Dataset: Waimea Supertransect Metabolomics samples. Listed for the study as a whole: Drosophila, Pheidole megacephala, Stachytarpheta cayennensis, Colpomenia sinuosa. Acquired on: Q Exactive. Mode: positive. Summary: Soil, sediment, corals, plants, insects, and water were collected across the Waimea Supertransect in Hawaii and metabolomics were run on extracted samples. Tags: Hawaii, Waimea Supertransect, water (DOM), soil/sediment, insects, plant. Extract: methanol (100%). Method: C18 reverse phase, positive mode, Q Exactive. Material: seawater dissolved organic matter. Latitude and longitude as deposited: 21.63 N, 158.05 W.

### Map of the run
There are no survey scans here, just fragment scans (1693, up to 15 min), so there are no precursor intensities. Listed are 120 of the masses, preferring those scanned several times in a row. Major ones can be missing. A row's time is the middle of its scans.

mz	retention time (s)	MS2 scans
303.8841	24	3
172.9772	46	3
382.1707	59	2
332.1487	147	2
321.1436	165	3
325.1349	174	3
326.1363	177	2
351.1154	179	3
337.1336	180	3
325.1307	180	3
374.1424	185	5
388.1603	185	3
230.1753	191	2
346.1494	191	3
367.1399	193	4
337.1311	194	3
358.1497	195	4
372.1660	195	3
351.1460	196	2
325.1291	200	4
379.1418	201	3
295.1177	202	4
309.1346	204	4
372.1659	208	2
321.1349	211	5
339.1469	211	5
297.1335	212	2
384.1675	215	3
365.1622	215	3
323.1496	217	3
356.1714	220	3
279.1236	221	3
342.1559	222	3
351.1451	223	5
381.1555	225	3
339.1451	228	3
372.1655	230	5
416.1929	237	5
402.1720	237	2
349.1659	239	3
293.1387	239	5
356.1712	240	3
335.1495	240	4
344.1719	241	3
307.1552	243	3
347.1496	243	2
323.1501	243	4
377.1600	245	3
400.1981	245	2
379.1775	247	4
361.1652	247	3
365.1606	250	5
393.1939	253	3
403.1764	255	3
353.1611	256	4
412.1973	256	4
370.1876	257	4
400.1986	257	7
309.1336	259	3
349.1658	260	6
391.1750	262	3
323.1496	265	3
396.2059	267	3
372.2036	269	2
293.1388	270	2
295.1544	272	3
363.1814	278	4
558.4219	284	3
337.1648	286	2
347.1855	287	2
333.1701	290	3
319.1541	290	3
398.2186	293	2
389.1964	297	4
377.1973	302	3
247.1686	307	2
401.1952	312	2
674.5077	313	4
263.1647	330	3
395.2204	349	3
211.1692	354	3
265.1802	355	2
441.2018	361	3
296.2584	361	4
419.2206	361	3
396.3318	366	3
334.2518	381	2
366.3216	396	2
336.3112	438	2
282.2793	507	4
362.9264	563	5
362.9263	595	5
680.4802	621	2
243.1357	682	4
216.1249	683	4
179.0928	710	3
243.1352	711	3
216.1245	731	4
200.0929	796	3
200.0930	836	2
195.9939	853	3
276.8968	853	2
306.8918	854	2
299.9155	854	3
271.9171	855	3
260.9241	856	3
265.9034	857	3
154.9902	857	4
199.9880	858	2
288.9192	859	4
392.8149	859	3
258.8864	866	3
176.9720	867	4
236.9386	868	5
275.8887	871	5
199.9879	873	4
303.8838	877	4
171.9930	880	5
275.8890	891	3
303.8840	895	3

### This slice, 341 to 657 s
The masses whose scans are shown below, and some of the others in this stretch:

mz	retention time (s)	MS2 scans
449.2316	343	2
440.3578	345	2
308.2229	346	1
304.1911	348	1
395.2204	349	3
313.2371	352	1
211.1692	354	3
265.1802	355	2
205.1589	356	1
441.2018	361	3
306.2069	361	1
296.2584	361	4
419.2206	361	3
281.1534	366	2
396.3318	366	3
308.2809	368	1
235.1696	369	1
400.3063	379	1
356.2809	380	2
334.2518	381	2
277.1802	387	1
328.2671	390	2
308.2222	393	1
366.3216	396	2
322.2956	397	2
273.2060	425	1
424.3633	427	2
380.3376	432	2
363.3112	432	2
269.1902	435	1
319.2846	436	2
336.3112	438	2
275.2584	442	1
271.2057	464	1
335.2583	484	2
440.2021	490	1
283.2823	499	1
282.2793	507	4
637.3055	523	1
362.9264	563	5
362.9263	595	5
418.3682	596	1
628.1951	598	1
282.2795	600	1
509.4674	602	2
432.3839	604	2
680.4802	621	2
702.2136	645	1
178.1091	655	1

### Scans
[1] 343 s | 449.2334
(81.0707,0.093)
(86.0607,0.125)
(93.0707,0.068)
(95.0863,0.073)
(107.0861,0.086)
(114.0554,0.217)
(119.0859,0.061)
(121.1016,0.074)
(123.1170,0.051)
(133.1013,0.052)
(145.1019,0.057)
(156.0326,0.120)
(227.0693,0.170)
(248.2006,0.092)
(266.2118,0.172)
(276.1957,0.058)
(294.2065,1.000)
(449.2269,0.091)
Low-mass fragments fit 145.1019 C11H13+, 133.1013 C10H13+, 123.1170 C9H15+, 121.1016 C9H13+, 119.0859 C9H11+, 114.0554 C5H8NO2+, 107.0861 C8H11+, 95.0863 C7H11+, 93.0707 C7H9+, 86.0607 C4H8NO+, 81.0707 C6H9+. No confident formula. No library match.

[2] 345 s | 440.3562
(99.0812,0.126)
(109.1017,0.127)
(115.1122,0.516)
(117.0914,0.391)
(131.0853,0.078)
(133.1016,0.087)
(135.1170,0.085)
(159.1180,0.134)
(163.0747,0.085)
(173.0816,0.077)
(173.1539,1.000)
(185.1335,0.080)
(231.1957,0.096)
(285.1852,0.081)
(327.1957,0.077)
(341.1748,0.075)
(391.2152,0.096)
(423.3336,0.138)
C22H50NO7+; most likely C22H46O7 as [M+NH4]+. No structure assigned. A better scan would help confirm this.
Possible structures for C22H46O7 [M+NH4]+ (probability):
0.18 CCCCOCC(C)OCC(C)OCC(C)OCC(C)OCC(C)OCC(C)O
0.05 CCCCOC(C)COC(C)COC(C)COC(C)COC(C)COC(C)CO
0.77 none of these
Annotated peaks:
423.3336: C22H47O7+
231.1957: C13H27O3+
185.1335: C14H17+
173.1539: C10H21O2+
173.0816: C8H13O4+
159.1180: C12H15+
135.1170: C10H15+
133.1016: C10H13+
131.0853: C10H11+
117.0914: C6H13O2+
115.1122: C7H15O+
109.1017: C8H13+
99.0812: C6H11O+

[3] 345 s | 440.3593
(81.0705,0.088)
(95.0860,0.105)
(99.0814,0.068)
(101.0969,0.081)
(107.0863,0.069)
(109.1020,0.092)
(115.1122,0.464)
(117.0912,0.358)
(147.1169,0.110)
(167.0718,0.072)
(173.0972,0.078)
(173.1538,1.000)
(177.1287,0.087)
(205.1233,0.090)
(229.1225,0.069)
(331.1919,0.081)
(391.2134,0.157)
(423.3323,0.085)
Tentative composition C22H50NO7+.
Possible structures for C22H46O7 [M+NH4]+ (probability):
0.05 CCCCOCC(C)OCC(C)OCC(C)OCC(C)OCC(C)OCC(C)O
0.05 CC(C)COC(C)COC(C)COC(C)COC(C)COC(C)COC(C)CO
0.03 CCCCOC(C)COC(C)COC(C)COC(C)COC(C)COC(C)CO
0.87 none of these
Annotated peaks:
423.3323: C22H47O7+
205.1233: C13H17O2+
177.1287: C12H17O+
173.1538: C10H21O2+
173.0972: C12H13O+
167.0718: C9H11O3+
147.1169: C11H15+
117.0912: C6H13O2+
115.1122: C7H15O+
109.1020: C8H13+
107.0863: C8H11+
101.0969: C6H13O+
99.0814: C6H11O+
95.0860: C7H11+
81.0705: C6H9+

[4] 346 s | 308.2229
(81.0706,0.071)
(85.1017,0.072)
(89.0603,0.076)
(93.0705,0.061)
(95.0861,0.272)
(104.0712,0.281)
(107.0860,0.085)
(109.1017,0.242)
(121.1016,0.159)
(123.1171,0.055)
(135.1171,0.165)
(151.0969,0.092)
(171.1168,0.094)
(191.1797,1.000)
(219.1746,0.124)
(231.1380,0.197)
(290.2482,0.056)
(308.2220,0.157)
Ion formula C18H30NO3+; adduct and structure open.
Annotated peaks:
308.2220: C18H30NO3+ (precursor)
231.1380: C15H19O2+
219.1746: C15H23O+
191.1797: C14H23+
135.1171: C10H15+
123.1171: C9H15+
121.1016: C9H13+
109.1017: C8H13+
107.0860: C8H11+
104.0712: C4H10NO2+
95.0861: C7H11+
93.0705: C7H9+
85.1017: C6H13+
81.0706: C6H9+

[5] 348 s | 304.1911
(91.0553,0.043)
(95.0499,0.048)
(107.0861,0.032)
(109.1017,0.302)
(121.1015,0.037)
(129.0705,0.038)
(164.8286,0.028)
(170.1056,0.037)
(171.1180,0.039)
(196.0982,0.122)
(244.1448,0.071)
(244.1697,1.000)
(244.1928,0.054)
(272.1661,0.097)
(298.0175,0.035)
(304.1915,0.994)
Ion formula C18H26NO3+; adduct and structure open.
Annotated peaks:
304.1915: C18H26NO3+ (precursor)
272.1661: C17H22NO2+
244.1697: C16H22NO+
196.0982: C10H14NO3+
109.1017: C8H13+
95.0499: C6H7O+
91.0553: C7H7+

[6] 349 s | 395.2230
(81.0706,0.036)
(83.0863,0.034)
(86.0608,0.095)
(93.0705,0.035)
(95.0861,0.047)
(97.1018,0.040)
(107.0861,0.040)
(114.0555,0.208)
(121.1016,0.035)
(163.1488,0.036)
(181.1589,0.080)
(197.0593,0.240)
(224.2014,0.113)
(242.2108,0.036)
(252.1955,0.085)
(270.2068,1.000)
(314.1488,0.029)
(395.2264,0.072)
Tentative composition C25H31O4+. A better scan would help confirm this. Much of the strong signal is not assigned to this ion.

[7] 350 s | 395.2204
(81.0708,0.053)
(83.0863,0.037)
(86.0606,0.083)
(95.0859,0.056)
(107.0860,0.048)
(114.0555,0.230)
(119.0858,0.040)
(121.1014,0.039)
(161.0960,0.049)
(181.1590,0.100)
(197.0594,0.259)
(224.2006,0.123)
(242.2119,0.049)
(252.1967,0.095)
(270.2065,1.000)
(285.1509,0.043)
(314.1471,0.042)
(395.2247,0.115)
Tentative composition C25H31O4+. A better scan would help confirm this. Much of the strong signal is not assigned to this ion.

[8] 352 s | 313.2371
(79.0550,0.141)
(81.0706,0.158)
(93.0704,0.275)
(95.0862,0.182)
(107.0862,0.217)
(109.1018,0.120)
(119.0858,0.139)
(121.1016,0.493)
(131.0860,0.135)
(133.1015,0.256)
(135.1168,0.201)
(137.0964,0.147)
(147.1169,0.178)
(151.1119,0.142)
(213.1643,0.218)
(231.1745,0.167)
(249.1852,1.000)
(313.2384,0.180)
[M+H]+ of C18H32O4; a weak lead is dimethyl (E)-hexadec-7-enedioate, COC(=O)CCCCCC=CCCCCCCCC(=O)OC or something close to it.
Possible structures for C18H32O4 [M+H]+ (probability):
0.35 dimethyl (E)-hexadec-7-enedioate, COC(=O)CCCCCC=CCCCCCCCC(=O)OC
0.65 none of these
Annotated peaks:
313.2384: C18H33O4+ (precursor)
249.1852: C16H25O2+
231.1745: C16H23O+
213.1643: C16H21+
151.1119: C10H15O+
147.1169: C11H15+
137.0964: C9H13O+
135.1168: C10H15+
133.1015: C10H13+
131.0860: C10H11+
121.1016: C9H13+
119.0858: C9H11+
109.1018: C8H13+
107.0862: C8H11+
95.0862: C7H11+
93.0704: C7H9+
81.0706: C6H9+
79.0550: C6H7+

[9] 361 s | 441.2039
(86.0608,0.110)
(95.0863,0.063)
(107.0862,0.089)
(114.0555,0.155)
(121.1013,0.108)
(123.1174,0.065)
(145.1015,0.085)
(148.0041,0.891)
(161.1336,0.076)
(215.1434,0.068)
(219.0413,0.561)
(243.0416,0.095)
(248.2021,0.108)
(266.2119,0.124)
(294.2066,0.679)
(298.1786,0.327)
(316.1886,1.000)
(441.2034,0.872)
Low-mass fragments fit 161.1336 C12H17+, 145.1015 C11H13+, 123.1174 C9H15+, 121.1013 C9H13+, 114.0555 C5H8NO2+, 107.0862 C8H11+, 95.0863 C7H11+, 86.0608 C4H8NO+. No confident formula. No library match.

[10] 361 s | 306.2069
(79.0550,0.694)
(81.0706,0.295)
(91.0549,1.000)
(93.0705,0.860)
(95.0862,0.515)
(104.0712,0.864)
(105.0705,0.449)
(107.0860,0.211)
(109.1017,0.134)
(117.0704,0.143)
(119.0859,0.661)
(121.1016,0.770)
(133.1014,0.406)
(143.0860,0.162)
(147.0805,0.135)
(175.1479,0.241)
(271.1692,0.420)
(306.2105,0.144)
Ion formula C18H28NO3+; adduct and structure open.
Annotated peaks:
306.2105: C18H28NO3+ (precursor)
271.1692: C18H23O2+
175.1479: C13H19+
147.0805: C10H11O+
143.0860: C11H11+
133.1014: C10H13+
121.1016: C9H13+
119.0859: C9H11+
117.0704: C9H9+
109.1017: C8H13+
107.0860: C8H11+
105.0705: C8H9+
104.0712: C4H10NO2+
95.0862: C7H11+
93.0705: C7H9+
91.0549: C7H7+
81.0706: C6H9+
79.0550: C6H7+

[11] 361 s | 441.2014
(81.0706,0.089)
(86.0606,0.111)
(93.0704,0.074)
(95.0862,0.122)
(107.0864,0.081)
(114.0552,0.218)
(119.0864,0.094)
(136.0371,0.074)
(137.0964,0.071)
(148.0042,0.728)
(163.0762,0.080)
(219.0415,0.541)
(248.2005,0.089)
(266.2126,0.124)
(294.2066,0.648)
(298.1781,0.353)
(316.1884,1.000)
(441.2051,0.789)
Low-mass fragments fit 119.0864 C9H11+, 114.0552 C5H8NO2+, 107.0864 C8H11+, 95.0862 C7H11+, 93.0704 C7H9+, 86.0606 C4H8NO+, 81.0706 C6H9+. No confident formula. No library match.

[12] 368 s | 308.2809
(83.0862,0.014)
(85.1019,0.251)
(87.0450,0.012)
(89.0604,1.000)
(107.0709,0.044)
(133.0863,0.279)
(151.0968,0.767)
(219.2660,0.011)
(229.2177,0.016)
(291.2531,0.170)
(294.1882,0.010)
[M+NH4]+ of C16H34O4; a weak lead is 2-[2-(2-decoxyethoxy)ethoxy]ethanol, CCCCCCCCCCOCCOCCOCCO or something close to it. Likely class: Organooxygen compounds.
Annotated peaks:
291.2531: C16H35O4+
151.0968: C6H15O4+
107.0709: C4H11O3+
85.1019: C6H13+

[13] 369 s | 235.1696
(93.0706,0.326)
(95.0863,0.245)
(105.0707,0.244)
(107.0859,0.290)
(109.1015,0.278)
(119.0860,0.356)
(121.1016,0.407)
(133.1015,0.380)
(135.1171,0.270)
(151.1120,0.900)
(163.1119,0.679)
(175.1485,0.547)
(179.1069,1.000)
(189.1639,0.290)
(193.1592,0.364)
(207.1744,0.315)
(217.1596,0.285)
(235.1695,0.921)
Ion formula C15H23O2+; adduct and structure open. Likely class: Prenol lipids.
Annotated peaks:
235.1695: C15H23O2+ (precursor)
217.1596: C15H21O+
207.1744: C14H23O+
193.1592: C13H21O+
189.1639: C14H21+
179.1069: C11H15O2+
175.1485: C13H19+
163.1119: C11H15O+
151.1120: C10H15O+
135.1171: C10H15+
133.1015: C10H13+
121.1016: C9H13+
119.0860: C9H11+
109.1015: C8H13+
107.0859: C8H11+
105.0707: C8H9+
95.0863: C7H11+
93.0706: C7H9+

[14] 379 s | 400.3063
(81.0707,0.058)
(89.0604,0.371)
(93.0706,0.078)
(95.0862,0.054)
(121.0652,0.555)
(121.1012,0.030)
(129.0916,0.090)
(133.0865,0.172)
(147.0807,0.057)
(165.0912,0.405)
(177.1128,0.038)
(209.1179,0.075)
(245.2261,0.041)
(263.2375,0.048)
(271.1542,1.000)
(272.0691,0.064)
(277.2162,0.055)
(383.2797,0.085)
Ion formula C22H42NO5+; adduct and structure open. Likely class: Benzene and substituted derivatives.
Annotated peaks:
383.2797: C22H39O5+
271.1542: C14H23O5+
263.2375: C18H31O+
209.1179: C12H17O3+
165.0912: C10H13O2+
147.0807: C10H11O+
129.0916: C7H13O2+
121.0652: C8H9O+
95.0862: C7H11+
93.0706: C7H9+
81.0707: C6H9+

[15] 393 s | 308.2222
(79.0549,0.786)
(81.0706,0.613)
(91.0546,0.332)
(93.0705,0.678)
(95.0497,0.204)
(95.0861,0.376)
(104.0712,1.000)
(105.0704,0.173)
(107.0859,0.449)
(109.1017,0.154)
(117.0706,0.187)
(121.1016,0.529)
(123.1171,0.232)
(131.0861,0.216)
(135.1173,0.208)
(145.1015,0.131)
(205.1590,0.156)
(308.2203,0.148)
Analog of FA 14:3 amide of alanine; mass difference +14.0157, +CH2. (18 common, 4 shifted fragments) Likely C18H29NO3, observed as [M+H]+. The scaffold is a hypothesis.
Annotated peaks:
308.2203: C18H30NO3+ (precursor)
205.1590: C14H21O+
145.1015: C11H13+
135.1173: C10H15+
131.0861: C10H11+
123.1171: C9H15+
121.1016: C9H13+
117.0706: C9H9+
109.1017: C8H13+
107.0859: C8H11+
105.0704: C8H9+
104.0712: C4H10NO2+
95.0861: C7H11+
93.0705: C7H9+
91.0546: C7H7+
81.0706: C6H9+
79.0549: C6H7+

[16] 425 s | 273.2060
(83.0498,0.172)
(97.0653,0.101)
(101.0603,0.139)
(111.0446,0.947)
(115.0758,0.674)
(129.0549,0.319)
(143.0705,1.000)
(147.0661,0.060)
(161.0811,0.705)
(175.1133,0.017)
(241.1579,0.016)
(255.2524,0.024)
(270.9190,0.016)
C15H29O4+; most likely C15H28O4 as [M+H]+. No structure assigned. Likely class: Fatty Acyls.
Annotated peaks:
161.0811: C7H13O4+
147.0661: C6H11O4+
143.0705: C7H11O3+
129.0549: C6H9O3+
115.0758: C6H11O2+
111.0446: C6H7O2+
101.0603: C5H9O2+
97.0653: C6H9O+
83.0498: C5H7O+

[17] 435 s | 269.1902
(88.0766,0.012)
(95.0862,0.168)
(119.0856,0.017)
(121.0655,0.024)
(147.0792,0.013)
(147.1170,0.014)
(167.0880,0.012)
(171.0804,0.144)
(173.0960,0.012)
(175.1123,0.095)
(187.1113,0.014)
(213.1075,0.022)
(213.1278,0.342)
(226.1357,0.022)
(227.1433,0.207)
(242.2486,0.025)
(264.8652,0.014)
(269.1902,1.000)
Ion formula C19H25O+; adduct and structure open.
Annotated peaks:
269.1902: C19H25O+ (precursor)
227.1433: C16H19O+
213.1278: C15H17O+
187.1113: C13H15O+
175.1123: C12H15O+
171.0804: C12H11O+
121.0655: C8H9O+
119.0856: C9H11+
95.0862: C7H11+

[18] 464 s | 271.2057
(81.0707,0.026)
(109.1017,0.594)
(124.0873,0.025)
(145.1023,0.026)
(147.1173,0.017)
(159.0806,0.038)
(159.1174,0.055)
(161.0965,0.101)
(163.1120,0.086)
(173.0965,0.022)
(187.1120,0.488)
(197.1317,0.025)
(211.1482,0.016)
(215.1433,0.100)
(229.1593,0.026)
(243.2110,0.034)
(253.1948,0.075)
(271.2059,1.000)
Ion formula C19H27O+; adduct and structure open.
Annotated peaks:
271.2059: C19H27O+ (precursor)
253.1948: C19H25+
243.2110: C18H27+
229.1593: C16H21O+
215.1433: C15H19O+
187.1120: C13H15O+
163.1120: C11H15O+
161.0965: C11H13O+
159.1174: C12H15+
159.0806: C11H11O+
145.1023: C11H13+
109.1017: C8H13+
81.0707: C6H9+

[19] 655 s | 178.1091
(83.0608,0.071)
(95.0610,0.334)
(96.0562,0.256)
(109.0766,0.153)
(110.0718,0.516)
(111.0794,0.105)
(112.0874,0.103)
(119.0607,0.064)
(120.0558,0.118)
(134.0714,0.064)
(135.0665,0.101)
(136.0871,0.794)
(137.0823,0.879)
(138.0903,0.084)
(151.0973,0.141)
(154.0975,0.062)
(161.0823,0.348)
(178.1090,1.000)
Ion formula C8H12N5+; adduct and structure open.
Annotated peaks:
178.1090: C8H12N5+ (precursor)
161.0823: C8H9N4+
137.0823: C6H9N4+
136.0871: C7H10N3+
135.0665: C6H7N4+
134.0714: C7H8N3+
120.0558: C6H6N3+
119.0607: C7H7N2+
112.0874: C5H10N3+
110.0718: C5H8N3+
109.0766: C6H9N2+
96.0562: C4H6N3+
95.0610: C5H7N2+
83.0608: C4H7N2+

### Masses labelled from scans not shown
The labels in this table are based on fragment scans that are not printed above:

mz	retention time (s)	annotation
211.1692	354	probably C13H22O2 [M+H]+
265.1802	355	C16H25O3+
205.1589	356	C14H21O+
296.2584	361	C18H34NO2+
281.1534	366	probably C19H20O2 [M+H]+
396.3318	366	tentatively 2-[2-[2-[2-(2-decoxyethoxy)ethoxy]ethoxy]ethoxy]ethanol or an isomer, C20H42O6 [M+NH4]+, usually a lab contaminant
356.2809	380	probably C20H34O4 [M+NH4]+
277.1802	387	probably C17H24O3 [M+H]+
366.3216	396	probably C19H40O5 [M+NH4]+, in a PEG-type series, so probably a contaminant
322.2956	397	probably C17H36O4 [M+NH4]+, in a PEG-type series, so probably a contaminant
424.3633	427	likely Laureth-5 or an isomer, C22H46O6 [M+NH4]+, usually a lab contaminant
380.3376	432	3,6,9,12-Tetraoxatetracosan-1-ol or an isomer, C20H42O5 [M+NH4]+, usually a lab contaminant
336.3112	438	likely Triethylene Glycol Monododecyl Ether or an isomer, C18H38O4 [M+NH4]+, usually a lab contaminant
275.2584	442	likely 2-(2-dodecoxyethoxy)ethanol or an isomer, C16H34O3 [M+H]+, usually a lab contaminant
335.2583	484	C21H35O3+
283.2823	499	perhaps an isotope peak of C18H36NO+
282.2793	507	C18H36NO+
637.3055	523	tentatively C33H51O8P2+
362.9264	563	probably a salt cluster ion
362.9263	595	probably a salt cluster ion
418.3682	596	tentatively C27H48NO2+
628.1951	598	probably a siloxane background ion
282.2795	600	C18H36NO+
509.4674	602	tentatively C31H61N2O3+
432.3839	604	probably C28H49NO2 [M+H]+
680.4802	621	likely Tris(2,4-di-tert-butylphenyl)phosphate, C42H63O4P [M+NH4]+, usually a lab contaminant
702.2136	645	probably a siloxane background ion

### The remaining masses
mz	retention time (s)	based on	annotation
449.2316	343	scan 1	unknown
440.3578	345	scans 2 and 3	probably C22H46O7 [M+NH4]+, in a PEG-type series, so probably a contaminant
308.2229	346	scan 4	C18H30NO3+
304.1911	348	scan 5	C18H26NO3+
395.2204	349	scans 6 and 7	tentatively C25H31O4+ (the spectrum may be mixed)
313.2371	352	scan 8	tentatively dimethyl (E)-hexadec-7-enedioate or an isomer, C18H32O4 [M+H]+
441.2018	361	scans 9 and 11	unknown
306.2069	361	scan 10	C18H28NO3+
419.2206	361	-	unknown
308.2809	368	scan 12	tentatively 2-[2-(2-decoxyethoxy)ethoxy]ethanol or an isomer, C16H34O4 [M+NH4]+, usually a lab contaminant
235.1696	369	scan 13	C15H23O2+
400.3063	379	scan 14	C22H42NO5+
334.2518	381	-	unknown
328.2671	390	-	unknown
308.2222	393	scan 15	probably C18H29NO3 [M+H]+
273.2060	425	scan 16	probably C15H28O4 [M+H]+
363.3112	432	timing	probably [M+H]+ of the molecule that gives 380.3376 (3,6,9,12-Tetraoxatetracosan-1-ol or an isomer), usually a lab contaminant
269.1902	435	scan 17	C19H25O+
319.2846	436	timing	probably [M+H]+ of the molecule that gives 336.3112 (likely Triethylene Glycol Monododecyl Ether or an isomer), usually a lab contaminant
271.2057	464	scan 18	C19H27O+
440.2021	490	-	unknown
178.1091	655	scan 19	C8H12N5+

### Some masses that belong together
- At 432 s, 2 masses probably come from one molecule, 3,6,9,12-Tetraoxatetracosan-1-ol or an isomer (C20H42O5), usually a lab contaminant: 380.3376 [M+NH4]+ and 363.3112 [M+H]+.
- At 438 s, 2 masses probably come from one molecule, likely Triethylene Glycol Monododecyl Ether or an isomer (C18H38O4), usually a lab contaminant: 336.3112 [M+NH4]+ and 319.2846 [M+H]+.